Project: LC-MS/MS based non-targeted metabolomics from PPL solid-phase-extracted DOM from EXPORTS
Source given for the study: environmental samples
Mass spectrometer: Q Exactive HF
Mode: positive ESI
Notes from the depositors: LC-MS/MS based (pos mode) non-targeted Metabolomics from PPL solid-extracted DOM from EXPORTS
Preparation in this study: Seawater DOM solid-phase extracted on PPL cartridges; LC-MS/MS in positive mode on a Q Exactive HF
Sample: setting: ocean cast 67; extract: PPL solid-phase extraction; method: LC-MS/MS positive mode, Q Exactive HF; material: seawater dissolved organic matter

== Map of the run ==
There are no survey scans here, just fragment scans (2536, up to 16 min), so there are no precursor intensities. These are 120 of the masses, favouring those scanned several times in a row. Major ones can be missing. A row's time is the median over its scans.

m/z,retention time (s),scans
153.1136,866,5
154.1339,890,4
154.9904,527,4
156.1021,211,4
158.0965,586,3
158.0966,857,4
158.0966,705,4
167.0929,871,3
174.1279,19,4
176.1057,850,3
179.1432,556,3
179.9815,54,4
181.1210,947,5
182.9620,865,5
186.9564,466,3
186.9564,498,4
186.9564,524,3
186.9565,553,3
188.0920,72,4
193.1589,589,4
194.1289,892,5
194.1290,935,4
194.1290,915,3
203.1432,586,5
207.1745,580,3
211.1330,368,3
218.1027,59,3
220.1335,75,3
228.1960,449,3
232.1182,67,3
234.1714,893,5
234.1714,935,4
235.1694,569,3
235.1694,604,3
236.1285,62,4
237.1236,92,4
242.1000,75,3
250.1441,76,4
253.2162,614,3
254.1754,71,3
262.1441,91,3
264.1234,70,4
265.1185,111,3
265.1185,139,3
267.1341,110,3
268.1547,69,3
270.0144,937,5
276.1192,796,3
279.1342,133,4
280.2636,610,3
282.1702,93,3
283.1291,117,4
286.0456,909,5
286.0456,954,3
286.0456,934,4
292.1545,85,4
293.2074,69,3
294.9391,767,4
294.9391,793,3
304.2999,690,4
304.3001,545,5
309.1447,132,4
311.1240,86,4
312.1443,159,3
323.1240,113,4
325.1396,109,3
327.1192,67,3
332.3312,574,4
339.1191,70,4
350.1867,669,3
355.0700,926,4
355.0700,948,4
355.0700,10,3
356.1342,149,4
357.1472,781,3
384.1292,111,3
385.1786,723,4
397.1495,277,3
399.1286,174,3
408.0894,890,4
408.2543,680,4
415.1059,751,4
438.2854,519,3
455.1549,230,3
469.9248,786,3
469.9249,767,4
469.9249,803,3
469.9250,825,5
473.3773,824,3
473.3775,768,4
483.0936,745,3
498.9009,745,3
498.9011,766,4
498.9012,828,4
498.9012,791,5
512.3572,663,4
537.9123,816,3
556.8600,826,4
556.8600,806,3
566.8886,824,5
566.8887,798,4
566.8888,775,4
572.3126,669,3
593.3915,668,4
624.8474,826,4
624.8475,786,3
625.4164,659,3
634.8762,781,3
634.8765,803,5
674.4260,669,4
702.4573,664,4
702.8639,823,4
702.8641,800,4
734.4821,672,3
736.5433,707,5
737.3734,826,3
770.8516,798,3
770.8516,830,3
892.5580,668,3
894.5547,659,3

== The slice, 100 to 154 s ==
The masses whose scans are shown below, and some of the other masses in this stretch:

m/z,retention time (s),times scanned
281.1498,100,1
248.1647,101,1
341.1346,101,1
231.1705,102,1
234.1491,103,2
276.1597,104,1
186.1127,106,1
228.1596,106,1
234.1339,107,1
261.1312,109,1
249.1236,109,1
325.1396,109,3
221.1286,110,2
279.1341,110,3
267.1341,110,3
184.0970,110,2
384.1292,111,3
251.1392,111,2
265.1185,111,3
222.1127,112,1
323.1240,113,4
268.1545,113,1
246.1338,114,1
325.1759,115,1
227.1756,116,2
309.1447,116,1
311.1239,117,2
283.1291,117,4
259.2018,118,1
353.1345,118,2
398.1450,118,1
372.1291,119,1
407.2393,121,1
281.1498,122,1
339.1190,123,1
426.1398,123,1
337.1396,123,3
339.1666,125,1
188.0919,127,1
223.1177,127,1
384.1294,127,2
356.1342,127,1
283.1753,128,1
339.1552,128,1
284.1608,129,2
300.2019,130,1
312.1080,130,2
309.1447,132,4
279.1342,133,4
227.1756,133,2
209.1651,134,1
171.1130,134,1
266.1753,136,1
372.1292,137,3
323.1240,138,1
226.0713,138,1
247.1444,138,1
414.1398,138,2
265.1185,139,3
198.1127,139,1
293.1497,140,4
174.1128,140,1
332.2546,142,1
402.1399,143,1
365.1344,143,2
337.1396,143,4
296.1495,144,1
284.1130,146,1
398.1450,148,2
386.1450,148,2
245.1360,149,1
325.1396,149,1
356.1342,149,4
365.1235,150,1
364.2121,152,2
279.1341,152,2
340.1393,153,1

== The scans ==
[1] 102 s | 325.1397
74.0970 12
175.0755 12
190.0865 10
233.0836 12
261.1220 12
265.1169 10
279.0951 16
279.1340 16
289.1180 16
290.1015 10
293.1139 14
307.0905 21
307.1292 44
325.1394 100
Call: Ion formula C15H21N2O6+; adduct and structure open.
Annotated peaks: m/z 325.1394 C15H21N2O6+ precursor; m/z 307.1292 C15H19N2O5+ (H2O lost); m/z 293.1139 C14H17N2O5+ (CH4O lost); m/z 279.1340 C14H19N2O4+ (CH2O2 lost); m/z 190.0865 C11H12NO2+ (C4H9NO4 lost); m/z 175.0755 C11H11O2+ (C4H10N2O4 lost); m/z 74.0970 C4H12N+

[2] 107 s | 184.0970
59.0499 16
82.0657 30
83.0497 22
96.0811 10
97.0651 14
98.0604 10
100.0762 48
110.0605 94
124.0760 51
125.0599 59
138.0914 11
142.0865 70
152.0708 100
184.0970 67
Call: Ion formula C9H14NO3+; adduct and structure open.
Annotated peaks: m/z 184.0970 C9H14NO3+ precursor; m/z 152.0708 C8H10NO2+ (CH4O lost); m/z 142.0865 C7H12NO2+ (C2H2O lost); m/z 138.0914 C8H12NO+ (CH2O2 lost); m/z 125.0599 C7H9O2+ (C2H5NO lost); m/z 124.0760 C7H10NO+ (C2H4O2 lost); m/z 110.0605 C6H8NO+ (C3H6O2 lost); m/z 100.0762 C5H10NO+ (C4H4O2 lost); m/z 98.0604 C5H8NO+ (C4H6O2 lost); m/z 97.0651 C6H9O+ (C3H5NO2 lost); m/z 96.0811 C6H10N+ (C3H4O3 lost); m/z 83.0497 C5H7O+ (C4H7NO2 lost); m/z 82.0657 C5H8N+ (C4H6O3 lost); m/z 59.0499 C3H7O+ (C6H7NO2 lost)

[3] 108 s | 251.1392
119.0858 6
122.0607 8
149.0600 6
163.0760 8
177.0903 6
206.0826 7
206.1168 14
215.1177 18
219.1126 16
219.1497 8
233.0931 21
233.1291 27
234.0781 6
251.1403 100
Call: Ion formula C13H19N2O3+; adduct and structure open.
Chance of each structure for C13H18N2O3 [M+H]+: Cladosin C (major tautomer), CC(C)=C1NC(=O)C(C(=N)C=CCC(C)O)=C1O, p=0.10; other, p=0.90
Annotated peaks: m/z 251.1403 C13H19N2O3+ precursor; m/z 233.1291 C13H17N2O2+ (H2O lost); m/z 215.1177 C13H15N2O+ (2 H2O lost); m/z 206.0826 C11H12NO3+ (C2H7N lost); m/z 163.0760 C10H11O2+ (C3H8N2O lost); m/z 149.0600 C9H9O2+ (C4H10N2O lost); m/z 122.0607 C7H8NO+ (C6H11NO2 lost); m/z 119.0858 C9H11+ (C4H8N2O3 lost)

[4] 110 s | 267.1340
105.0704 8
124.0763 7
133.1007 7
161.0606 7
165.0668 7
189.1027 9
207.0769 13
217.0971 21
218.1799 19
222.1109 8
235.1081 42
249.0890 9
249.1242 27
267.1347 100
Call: Ion formula C13H19N2O4+; adduct and structure open.
Annotated peaks: m/z 267.1347 C13H19N2O4+ precursor; m/z 249.1242 C13H17N2O3+ (H2O lost); m/z 235.1081 C12H15N2O3+ (CH4O lost); m/z 217.0971 C12H13N2O2+; m/z 207.0769 C10H11N2O3+ (C3H8O lost); m/z 189.1027 C11H13N2O+ (C2H6O3 lost); m/z 165.0668 C8H9N2O2+ (C5H10O2 lost); m/z 161.0606 C10H9O2+ (C3H10N2O2 lost); m/z 133.1007 C10H13+ (C3H6N2O4 lost); m/z 124.0763 C7H10NO+ (C6H9NO3 lost); m/z 105.0704 C8H9+ (C5H10N2O4 lost)

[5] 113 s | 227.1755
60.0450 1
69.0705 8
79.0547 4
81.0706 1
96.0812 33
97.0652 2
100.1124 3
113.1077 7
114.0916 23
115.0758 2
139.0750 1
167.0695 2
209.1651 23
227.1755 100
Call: Ion formula C12H23N2O2+; adduct and structure open.
Annotated peaks: m/z 227.1755 C12H23N2O2+ precursor; m/z 209.1651 C12H21N2O+ (H2O lost); m/z 115.0758 C6H11O2+ (C6H12N2 lost); m/z 114.0916 C6H12NO+ (C6H11NO lost); m/z 113.1077 C6H13N2+ (C6H10O2 lost); m/z 100.1124 C6H14N+ (C6H9NO2 lost); m/z 97.0652 C6H9O+ (C6H14N2O lost); m/z 96.0812 C6H10N+ (C6H13NO2 lost); m/z 79.0547 C6H7+ (C6H16N2O2 lost); m/z 69.0705 C5H9+ (C7H14N2O2 lost)

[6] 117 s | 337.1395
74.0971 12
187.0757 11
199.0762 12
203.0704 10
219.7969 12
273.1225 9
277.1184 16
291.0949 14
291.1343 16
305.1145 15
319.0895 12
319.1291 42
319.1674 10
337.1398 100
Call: Likely formula C16H20N2O6 ([M+H]+, ion C16H21N2O6+).
Annotated peaks: m/z 337.1398 C16H21N2O6+ precursor; m/z 319.1291 C16H19N2O5+ (H2O lost); m/z 305.1145 C15H17N2O5+ (CH4O lost); m/z 291.1343 C15H19N2O4+ (CH2O2 lost); m/z 277.1184 C14H17N2O4+ (C2H4O2 lost); m/z 273.1225 C12H19NO6+•; m/z 203.0704 C12H11O3+ (C4H10N2O3 lost); m/z 199.0762 C13H11O2+ (C3H10N2O4 lost); m/z 187.0757 C12H11O2+ (C4H10N2O4 lost); m/z 74.0971 C4H12N+

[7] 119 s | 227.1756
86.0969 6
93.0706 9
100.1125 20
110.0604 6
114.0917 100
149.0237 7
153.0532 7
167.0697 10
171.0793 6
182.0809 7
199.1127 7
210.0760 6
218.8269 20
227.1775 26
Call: Ion formula C12H23N2O2+; adduct and structure open.
Annotated peaks: m/z 227.1775 C12H23N2O2+ precursor; m/z 114.0917 C6H12NO+ (C6H11NO lost); m/z 110.0604 C6H8NO+ (C6H15NO lost); m/z 100.1125 C6H14N+ (C6H9NO2 lost); m/z 93.0706 C7H9+ (C5H14N2O2 lost); m/z 86.0969 C5H12N+ (C7H11NO2 lost)

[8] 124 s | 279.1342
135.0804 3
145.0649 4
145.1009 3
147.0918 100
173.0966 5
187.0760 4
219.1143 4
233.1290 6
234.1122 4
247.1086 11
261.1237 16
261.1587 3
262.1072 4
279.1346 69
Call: Ion formula C14H19N2O4+; adduct and structure open.
Annotated peaks: m/z 279.1346 C14H19N2O4+ precursor; m/z 261.1237 C14H17N2O3+ (H2O lost); m/z 247.1086 C13H15N2O3+ (CH4O lost); m/z 233.1290 C13H17N2O2+ (CH2O2 lost); m/z 219.1143 C12H15N2O2+ (C2H4O2 lost); m/z 187.0760 C12H11O2+ (C2H8N2O2 lost); m/z 173.0966 C12H13O+ (C2H6N2O3 lost); m/z 147.0918 C9H11N2+ (C5H8O4 lost); m/z 145.0649 C10H9O+ (C4H10N2O3 lost)

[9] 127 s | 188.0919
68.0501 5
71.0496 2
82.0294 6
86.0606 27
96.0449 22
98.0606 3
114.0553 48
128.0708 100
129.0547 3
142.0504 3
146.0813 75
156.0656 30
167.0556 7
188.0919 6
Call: Ion formula C8H14NO4+; adduct and structure open.
Annotated peaks: m/z 188.0919 C8H14NO4+ precursor; m/z 156.0656 C7H10NO3+ (CH4O lost); m/z 146.0813 C6H12NO3+ (C2H2O lost); m/z 128.0708 C6H10NO2+ (C2H4O2 lost); m/z 114.0553 C5H8NO2+ (C3H6O2 lost); m/z 96.0449 C5H6NO+ (C3H8O3 lost); m/z 86.0606 C4H8NO+ (C4H6O3 lost); m/z 82.0294 C4H4NO+ (C4H10O3 lost); m/z 68.0501 C4H6N+ (C4H8O4 lost)

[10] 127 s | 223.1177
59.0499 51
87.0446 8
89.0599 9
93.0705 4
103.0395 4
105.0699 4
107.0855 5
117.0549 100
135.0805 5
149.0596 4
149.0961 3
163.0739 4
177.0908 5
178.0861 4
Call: Likely formula C9H18O6 ([M+H]+, ion C9H19O6+).
Chance of each structure for C9H18O6 [M+H]+: methyl 2-[2-[2-(2-hydroxyethoxy)ethoxy]ethoxy]acetate, COC(=O)COCCOCCOCCO, p=0.22; 2-[2-(2-hydroxyethoxy)ethoxy]ethyl 2-methoxyacetate, COCC(=O)OCCOCCOCCO, p=0.12; other, p=0.66
Annotated peaks: m/z 117.0549 C5H9O3+ (C4H10O3 lost); m/z 107.0855 C8H11+; m/z 105.0699 C8H9+; m/z 89.0599 C4H9O2+ (C5H10O4 lost); m/z 87.0446 C4H7O2+ (C5H12O4 lost); m/z 59.0499 C3H7O+ (C6H12O5 lost)

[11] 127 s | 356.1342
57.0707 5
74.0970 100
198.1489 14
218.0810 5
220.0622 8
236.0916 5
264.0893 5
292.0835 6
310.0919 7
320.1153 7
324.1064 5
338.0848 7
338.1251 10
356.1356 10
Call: Ion formula C16H22NO8+; adduct and structure open.
Annotated peaks: m/z 356.1356 C16H22NO8+ precursor; m/z 338.1251 C16H20NO7+ (H2O lost); m/z 292.0835 C14H14NO6+; m/z 236.0916 C12H14NO4+ (C4H8O4 lost); m/z 218.0810 C12H12NO3+ (C4H10O5 lost); m/z 74.0970 C4H12N+; m/z 57.0707 C4H9+

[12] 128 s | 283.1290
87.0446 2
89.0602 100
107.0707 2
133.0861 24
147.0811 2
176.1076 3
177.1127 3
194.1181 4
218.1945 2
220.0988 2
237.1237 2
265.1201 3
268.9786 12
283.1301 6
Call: Ion formula C13H19N2O5+; adduct and structure open.
Annotated peaks: m/z 283.1301 C13H19N2O5+ precursor; m/z 194.1181 C11H16NO2+ (C2H3NO3 lost); m/z 133.0861 C6H13O3+ (C7H6N2O2 lost); m/z 89.0602 C4H9O2+ (C9H10N2O3 lost)

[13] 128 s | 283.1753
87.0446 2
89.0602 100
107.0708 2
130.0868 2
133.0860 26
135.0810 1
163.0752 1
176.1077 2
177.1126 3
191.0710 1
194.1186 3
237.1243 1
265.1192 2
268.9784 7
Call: Likely Hexaethylene glycol, OCCOCCOCCOCCOCCOCCO (C12H26O7, [M+H]+). Likely class: Organooxygen compounds.
Chance of each structure for C12H26O7 [M+H]+: Hexaethylene glycol, OCCOCCOCCOCCOCCOCCO, p=0.83; other, p=0.17
Annotated peaks: m/z 133.0860 C6H13O3+ (*CCOCCOCCO); m/z 89.0602 C4H9O2+ (*CCOCCO)

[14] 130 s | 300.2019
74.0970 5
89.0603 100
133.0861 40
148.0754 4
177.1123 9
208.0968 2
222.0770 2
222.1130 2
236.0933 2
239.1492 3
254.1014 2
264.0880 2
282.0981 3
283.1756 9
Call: Appears at about the same time as scan 13, and together they fit one molecule, C12H26O7, as [M+H]+ there and [M+NH4]+ here. Best structure, with high confidence: Hexaethylene glycol, OCCOCCOCCOCCOCCOCCO (C12H26O7, [M+NH4]+). Likely class: Organooxygen compounds.
Chance of each structure for C12H26O7 [M+NH4]+: Hexaethylene glycol, OCCOCCOCCOCCOCCOCCO, p=0.92; other, p=0.08
Annotated peaks: m/z 283.1756 C12H27O7+ (NH3 lost); m/z 133.0861 C6H13O3+ (*CCOCCOCCO); m/z 89.0603 C4H9O2+ (*CCOCCO)

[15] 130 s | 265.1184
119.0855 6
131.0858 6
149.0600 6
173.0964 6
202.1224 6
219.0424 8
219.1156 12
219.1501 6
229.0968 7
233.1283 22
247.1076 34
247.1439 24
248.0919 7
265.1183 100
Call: Ion formula C13H17N2O4+; adduct and structure open.
Annotated peaks: m/z 265.1183 C13H17N2O4+ precursor; m/z 248.0919 C13H14NO4+ (NH3 lost); m/z 247.1076 C13H15N2O3+ (H2O lost); m/z 173.0964 C12H13O+ (CH4N2O3 lost); m/z 149.0600 C9H9O2+ (C4H8N2O2 lost); m/z 131.0858 C10H11+ (C3H6N2O4 lost); m/z 119.0855 C9H11+ (C4H6N2O4 lost)

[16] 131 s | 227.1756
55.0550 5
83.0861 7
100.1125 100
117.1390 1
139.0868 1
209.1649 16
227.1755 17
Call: Ion formula C12H23N2O2+; adduct and structure open.
Annotated peaks: m/z 227.1755 C12H23N2O2+ precursor; m/z 209.1649 C12H21N2O+ (H2O lost); m/z 100.1125 C6H14N+ (C6H9NO2 lost); m/z 83.0861 C6H11+ (C6H12N2O2 lost); m/z 55.0550 C4H7+ (C8H16N2O2 lost)

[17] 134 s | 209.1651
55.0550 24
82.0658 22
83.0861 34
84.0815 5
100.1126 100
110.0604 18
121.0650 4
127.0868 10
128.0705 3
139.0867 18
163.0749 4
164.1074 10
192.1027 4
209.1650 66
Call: Ion formula C12H21N2O+; adduct and structure open.
Annotated peaks: m/z 209.1650 C12H21N2O+ precursor; m/z 164.1074 C10H14NO+ (C2H7N lost); m/z 139.0867 C7H11N2O+ (C5H10 lost); m/z 127.0868 C6H11N2O+ (C6H10 lost); m/z 110.0604 C6H8NO+ (C6H13N lost); m/z 100.1126 C6H14N+ (C6H7NO lost); m/z 84.0815 C5H10N+ (C7H11NO lost); m/z 83.0861 C6H11+ (C6H10N2O lost); m/z 82.0658 C5H8N+ (C7H13NO lost); m/z 55.0550 C4H7+ (C8H14N2O lost)

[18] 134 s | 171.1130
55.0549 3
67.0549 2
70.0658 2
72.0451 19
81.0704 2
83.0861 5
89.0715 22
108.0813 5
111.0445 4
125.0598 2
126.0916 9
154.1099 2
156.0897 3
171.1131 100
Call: Ion formula C8H15N2O2+; adduct and structure open.
Annotated peaks: m/z 171.1131 C8H15N2O2+ precursor; m/z 126.0916 C7H12NO+ (CH3NO lost); m/z 125.0598 C7H9O2+ (CH6N2 lost); m/z 111.0445 C6H7O2+ (C2H8N2 lost); m/z 108.0813 C7H10N+ (CH5NO2 lost); m/z 89.0715 C3H9N2O+ (C5H6O lost); m/z 83.0861 C6H11+ (C2H4N2O2 lost); m/z 81.0704 C6H9+ (C2H6N2O2 lost); m/z 72.0451 C3H6NO+ (C5H9NO lost); m/z 70.0658 C4H8N+ (C4H7NO2 lost); m/z 67.0549 C5H7+ (C3H8N2O2 lost); m/z 55.0549 C4H7+ (C4H8N2O2 lost)

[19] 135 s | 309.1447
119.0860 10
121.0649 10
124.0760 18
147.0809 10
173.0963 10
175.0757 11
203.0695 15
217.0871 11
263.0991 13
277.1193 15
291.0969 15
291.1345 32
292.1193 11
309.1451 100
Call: Ion formula C15H21N2O5+; adduct and structure open.
Annotated peaks: m/z 309.1451 C15H21N2O5+ precursor; m/z 292.1193 C15H18NO5+ (NH3 lost); m/z 291.1345 C15H19N2O4+ (H2O lost); m/z 277.1193 C14H17N2O4+ (CH4O lost); m/z 217.0871 C13H13O3+ (C2H8N2O2 lost); m/z 175.0757 C11H11O2+ (C4H10N2O3 lost); m/z 173.0963 C12H13O+ (C3H8N2O4 lost); m/z 147.0809 C10H11O+ (C5H10N2O4 lost); m/z 124.0760 C7H10NO+ (C8H11NO4 lost); m/z 121.0649 C8H9O+ (C7H12N2O4 lost); m/z 119.0860 C9H11+ (C6H10N2O5 lost)

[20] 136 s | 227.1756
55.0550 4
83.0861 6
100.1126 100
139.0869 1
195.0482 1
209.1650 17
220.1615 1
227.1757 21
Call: Ion formula C12H23N2O2+; adduct and structure open.
Annotated peaks: m/z 227.1757 C12H23N2O2+ precursor; m/z 209.1650 C12H21N2O+ (H2O lost); m/z 100.1126 C6H14N+ (C6H9NO2 lost); m/z 83.0861 C6H11+ (C6H12N2O2 lost); m/z 55.0550 C4H7+ (C8H16N2O2 lost)

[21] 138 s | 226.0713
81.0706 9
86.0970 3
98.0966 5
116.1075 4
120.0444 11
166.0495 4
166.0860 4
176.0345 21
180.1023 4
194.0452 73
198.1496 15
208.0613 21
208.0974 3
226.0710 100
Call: Likely formula C10H11NO5 ([M+H]+, ion C10H12NO5+).
Annotated peaks: m/z 226.0710 C10H12NO5+ precursor; m/z 208.0613 C10H10NO4+ (H2O lost); m/z 194.0452 C9H8NO4+ (CH4O lost); m/z 176.0345 C9H6NO3+; m/z 166.0495 C8H8NO3+ (C2H4O2 lost); m/z 120.0444 C7H6NO+ (C3H6O4 lost); m/z 81.0706 C6H9+ (C4H3NO5 lost)

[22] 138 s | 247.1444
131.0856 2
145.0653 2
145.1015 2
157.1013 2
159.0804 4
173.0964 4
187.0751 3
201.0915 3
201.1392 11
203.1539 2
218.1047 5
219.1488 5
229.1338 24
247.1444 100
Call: Ion formula C14H19N2O2+; adduct and structure open.
Annotated peaks: m/z 247.1444 C14H19N2O2+ precursor; m/z 229.1338 C14H17N2O+ (H2O lost); m/z 201.1392 C13H17N2+ (CH2O2 lost); m/z 201.0915 C13H13O2+ (CH6N2 lost); m/z 187.0751 C12H11O2+ (C2H8N2 lost); m/z 173.0964 C12H13O+ (C2H6N2O lost); m/z 159.0804 C11H11O+ (C3H8N2O lost); m/z 157.1013 C12H13+ (C2H6N2O2 lost); m/z 145.1015 C11H13+ (C3H6N2O2 lost); m/z 145.0653 C10H9O+ (C4H10N2O lost); m/z 131.0856 C10H11+ (C4H8N2O2 lost)

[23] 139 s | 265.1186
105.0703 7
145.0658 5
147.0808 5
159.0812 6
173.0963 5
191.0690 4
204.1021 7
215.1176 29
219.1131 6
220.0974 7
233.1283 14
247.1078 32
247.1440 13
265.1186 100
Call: Ion formula C13H17N2O4+; adduct and structure open.
Annotated peaks: m/z 265.1186 C13H17N2O4+ precursor; m/z 247.1078 C13H15N2O3+ (H2O lost); m/z 220.0974 C12H14NO3+ (CH3NO lost); m/z 219.1131 C12H15N2O2+ (CH2O2 lost); m/z 204.1021 C12H14NO2+ (CH3NO2 lost); m/z 173.0963 C12H13O+ (CH4N2O3 lost); m/z 159.0812 C11H11O+ (C2H6N2O3 lost); m/z 147.0808 C10H11O+ (C3H6N2O3 lost); m/z 145.0658 C10H9O+ (C3H8N2O3 lost); m/z 105.0703 C8H9+ (C5H8N2O4 lost)

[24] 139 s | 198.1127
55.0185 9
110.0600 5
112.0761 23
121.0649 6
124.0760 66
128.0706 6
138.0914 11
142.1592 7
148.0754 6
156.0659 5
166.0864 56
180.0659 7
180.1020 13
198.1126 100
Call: Ion formula C10H16NO3+; adduct and structure open.
Annotated peaks: m/z 198.1126 C10H16NO3+ precursor; m/z 180.1020 C10H14NO2+ (H2O lost); m/z 166.0864 C9H12NO2+ (CH4O lost); m/z 156.0659 C7H10NO3+ (C3H6 lost); m/z 148.0754 C9H10NO+; m/z 138.0914 C8H12NO+ (C2H4O2 lost); m/z 128.0706 C6H10NO2+ (C4H6O lost); m/z 124.0760 C7H10NO+ (C3H6O2 lost); m/z 121.0649 C8H9O+ (C2H7NO2 lost); m/z 112.0761 C6H10NO+ (C4H6O2 lost); m/z 110.0600 C6H8NO+ (C4H8O2 lost); m/z 55.0185 C3H3O+ (C7H13NO2 lost)

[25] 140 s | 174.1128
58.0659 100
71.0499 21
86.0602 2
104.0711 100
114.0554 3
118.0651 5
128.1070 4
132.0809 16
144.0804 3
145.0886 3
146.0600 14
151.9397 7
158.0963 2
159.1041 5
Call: Likely formula C8H15NO3 ([M+H]+, ion C8H16NO3+). Likely class: Carboxylic acids and derivatives.
Annotated peaks: m/z 104.0711 C4H10NO2+ (C4H6O lost); m/z 71.0499 C4H7O+ (C4H9NO2 lost); m/z 58.0659 C3H8N+ (C5H8O3 lost)

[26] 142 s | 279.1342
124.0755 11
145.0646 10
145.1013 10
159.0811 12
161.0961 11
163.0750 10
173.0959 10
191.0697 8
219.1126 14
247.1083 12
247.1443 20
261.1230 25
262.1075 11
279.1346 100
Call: Best ion formula, uncertain: C14H19N2O4+.
Annotated peaks: m/z 279.1346 C14H19N2O4+ precursor; m/z 262.1075 C14H16NO4+ (NH3 lost); m/z 247.1083 C13H15N2O3+ (CH4O lost); m/z 173.0959 C12H13O+ (C2H6N2O3 lost); m/z 163.0750 C10H11O2+ (C4H8N2O2 lost); m/z 161.0961 C11H13O+ (C3H6N2O3 lost); m/z 159.0811 C11H11O+ (C3H8N2O3 lost); m/z 145.1013 C11H13+ (C3H6N2O4 lost); m/z 145.0646 C10H9O+ (C4H10N2O3 lost); m/z 124.0755 C7H10NO+ (C7H9NO3 lost)

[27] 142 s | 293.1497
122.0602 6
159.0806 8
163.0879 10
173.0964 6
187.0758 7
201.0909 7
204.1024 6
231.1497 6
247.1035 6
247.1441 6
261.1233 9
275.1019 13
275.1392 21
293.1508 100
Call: Best ion formula, uncertain: C15H21N2O4+.
Annotated peaks: m/z 293.1508 C15H21N2O4+ precursor; m/z 275.1392 C15H19N2O3+ (H2O lost); m/z 247.1441 C14H19N2O2+ (CH2O2 lost); m/z 231.1497 C14H19N2O+ (CH2O3 lost); m/z 204.1024 C12H14NO2+ (C3H7NO2 lost); m/z 201.0909 C13H13O2+ (C2H8N2O2 lost); m/z 187.0758 C12H11O2+ (C3H10N2O2 lost); m/z 173.0964 C12H13O+ (C3H8N2O3 lost); m/z 163.0879 C9H11N2O+ (C6H10O3 lost); m/z 159.0806 C11H11O+ (C4H10N2O3 lost); m/z 122.0602 C7H8NO+ (C8H13NO3 lost)

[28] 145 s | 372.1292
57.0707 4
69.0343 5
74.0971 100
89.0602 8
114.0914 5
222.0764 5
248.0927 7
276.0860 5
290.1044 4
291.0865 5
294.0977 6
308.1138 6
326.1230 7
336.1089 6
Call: Ion formula C16H22NO9+; adduct and structure open. A better scan would help confirm this.
Annotated peaks: m/z 336.1089 C16H18NO7+ (2 H2O lost); m/z 308.1138 C15H18NO6+ (CH2O2 + H2O lost); m/z 294.0977 C14H16NO6+ (C2H6O3 lost); m/z 291.0865 C15H15O6+; m/z 248.0927 C13H14NO4+ (C3H8O5 lost); m/z 222.0764 C11H12NO4+ (C5H10O5 lost); m/z 114.0914 C6H12NO+; m/z 89.0602 C4H9O2+; m/z 74.0971 C4H12N+; m/z 69.0343 C4H5O+; m/z 57.0707 C4H9+

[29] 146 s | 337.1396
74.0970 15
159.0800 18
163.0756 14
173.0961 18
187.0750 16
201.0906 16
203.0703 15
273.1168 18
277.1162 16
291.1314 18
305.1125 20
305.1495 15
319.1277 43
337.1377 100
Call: Fragments with one fitting formula: 74.0970 C4H12N+.

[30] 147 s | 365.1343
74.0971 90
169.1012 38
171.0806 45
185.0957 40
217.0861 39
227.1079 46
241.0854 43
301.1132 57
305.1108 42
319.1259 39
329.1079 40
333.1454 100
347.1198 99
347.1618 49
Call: Best ion formula, uncertain: C17H21N2O7+.
Annotated peaks: m/z 227.1079 C15H15O2+ (C2H6N2O5 lost); m/z 217.0861 C13H13O3+ (C4H8N2O4 lost); m/z 171.0806 C12H11O+ (C5H10N2O6 lost); m/z 169.1012 C13H13+ (C4H8N2O7 lost); m/z 74.0971 C4H12N+

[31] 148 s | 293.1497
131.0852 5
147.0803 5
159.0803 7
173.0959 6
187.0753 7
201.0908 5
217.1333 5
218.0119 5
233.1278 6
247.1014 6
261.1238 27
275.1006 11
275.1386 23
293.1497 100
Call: Likely formula C15H20N2O4 ([M+H]+, ion C15H21N2O4+).
Annotated peaks: m/z 293.1497 C15H21N2O4+ precursor; m/z 261.1238 C14H17N2O3+ (CH4O lost); m/z 201.0908 C13H13O2+ (C2H8N2O2 lost); m/z 187.0753 C12H11O2+ (C3H10N2O2 lost); m/z 173.0959 C12H13O+ (C3H8N2O3 lost); m/z 159.0803 C11H11O+ (C4H10N2O3 lost); m/z 147.0803 C10H11O+ (C5H10N2O3 lost); m/z 131.0852 C10H11+ (C5H10N2O4 lost)

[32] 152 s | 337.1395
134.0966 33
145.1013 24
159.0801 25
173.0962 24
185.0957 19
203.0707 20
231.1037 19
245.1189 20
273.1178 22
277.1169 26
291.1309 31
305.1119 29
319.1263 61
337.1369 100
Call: Fragments with one fitting formula: 145.1013 C11H13+, 134.0966 C9H12N+.

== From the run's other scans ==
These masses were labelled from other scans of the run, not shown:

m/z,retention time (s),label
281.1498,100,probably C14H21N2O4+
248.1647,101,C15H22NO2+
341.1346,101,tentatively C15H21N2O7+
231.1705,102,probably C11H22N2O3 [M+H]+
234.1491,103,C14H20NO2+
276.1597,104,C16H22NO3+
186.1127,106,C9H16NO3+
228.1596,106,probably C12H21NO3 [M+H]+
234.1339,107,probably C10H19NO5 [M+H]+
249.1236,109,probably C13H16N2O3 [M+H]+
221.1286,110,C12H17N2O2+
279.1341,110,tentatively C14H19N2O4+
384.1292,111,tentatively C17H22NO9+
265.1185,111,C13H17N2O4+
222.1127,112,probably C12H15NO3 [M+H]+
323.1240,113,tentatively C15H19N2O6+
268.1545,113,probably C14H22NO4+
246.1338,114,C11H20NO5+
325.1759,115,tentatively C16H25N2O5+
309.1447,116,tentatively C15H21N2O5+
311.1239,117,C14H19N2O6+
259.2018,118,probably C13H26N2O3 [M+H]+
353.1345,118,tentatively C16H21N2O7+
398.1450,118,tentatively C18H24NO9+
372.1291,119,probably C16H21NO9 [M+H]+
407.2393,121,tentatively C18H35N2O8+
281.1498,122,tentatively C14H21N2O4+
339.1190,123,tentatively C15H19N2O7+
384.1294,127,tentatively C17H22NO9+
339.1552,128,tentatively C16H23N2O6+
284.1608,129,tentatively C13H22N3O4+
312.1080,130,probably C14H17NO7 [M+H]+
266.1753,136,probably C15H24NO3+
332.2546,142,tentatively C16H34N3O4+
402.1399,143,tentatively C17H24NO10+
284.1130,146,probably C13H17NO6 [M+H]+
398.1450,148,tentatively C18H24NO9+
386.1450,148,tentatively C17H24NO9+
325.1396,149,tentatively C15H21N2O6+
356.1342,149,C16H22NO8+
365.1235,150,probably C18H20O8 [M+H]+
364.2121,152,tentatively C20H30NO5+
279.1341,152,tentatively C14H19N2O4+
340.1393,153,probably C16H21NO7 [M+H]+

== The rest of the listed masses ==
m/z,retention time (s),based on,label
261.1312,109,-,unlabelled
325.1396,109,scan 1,C15H21N2O6+
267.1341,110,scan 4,C13H19N2O4+
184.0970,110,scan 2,C9H14NO3+
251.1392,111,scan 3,C13H19N2O3+
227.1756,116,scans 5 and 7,C12H23N2O2+
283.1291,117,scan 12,C13H19N2O5+
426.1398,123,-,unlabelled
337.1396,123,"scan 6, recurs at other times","probably C16H20N2O6 [M+H]+ (perhaps background, or a peak's tail)"
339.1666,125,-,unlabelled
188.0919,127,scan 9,C8H14NO4+
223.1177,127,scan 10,probably C9H18O6 [M+H]+
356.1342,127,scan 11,C16H22NO8+
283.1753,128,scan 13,"likely Hexaethylene glycol, C12H26O7 [M+H]+, usually a lab contaminant"
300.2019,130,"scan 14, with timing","probably [M+NH4]+ of the molecule that gives 283.1753 (likely Hexaethylene glycol), usually a lab contaminant"
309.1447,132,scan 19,C15H21N2O5+
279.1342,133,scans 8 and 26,C14H19N2O4+
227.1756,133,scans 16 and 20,C12H23N2O2+
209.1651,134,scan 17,C12H21N2O+
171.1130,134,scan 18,C8H15N2O2+
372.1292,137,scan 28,probably C16H22NO9+
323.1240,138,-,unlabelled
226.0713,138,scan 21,probably C10H11NO5 [M+H]+
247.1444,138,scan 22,C14H19N2O2+
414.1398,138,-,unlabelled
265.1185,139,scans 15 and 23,C13H17N2O4+
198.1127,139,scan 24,C10H16NO3+
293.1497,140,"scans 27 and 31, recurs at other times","probably C15H20N2O4 [M+H]+ (perhaps background, or a peak's tail)"
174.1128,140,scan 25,probably C8H15NO3 [M+H]+
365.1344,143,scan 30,tentatively C17H21N2O7+
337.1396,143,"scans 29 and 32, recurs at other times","unlabelled (perhaps background, or a peak's tail)"
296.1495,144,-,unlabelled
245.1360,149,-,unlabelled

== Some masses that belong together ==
- At 128 s, 2 masses probably come from one molecule, likely Hexaethylene glycol (C12H26O7), usually a lab contaminant: 283.1753 [M+H]+ and 300.2019 [M+NH4]+.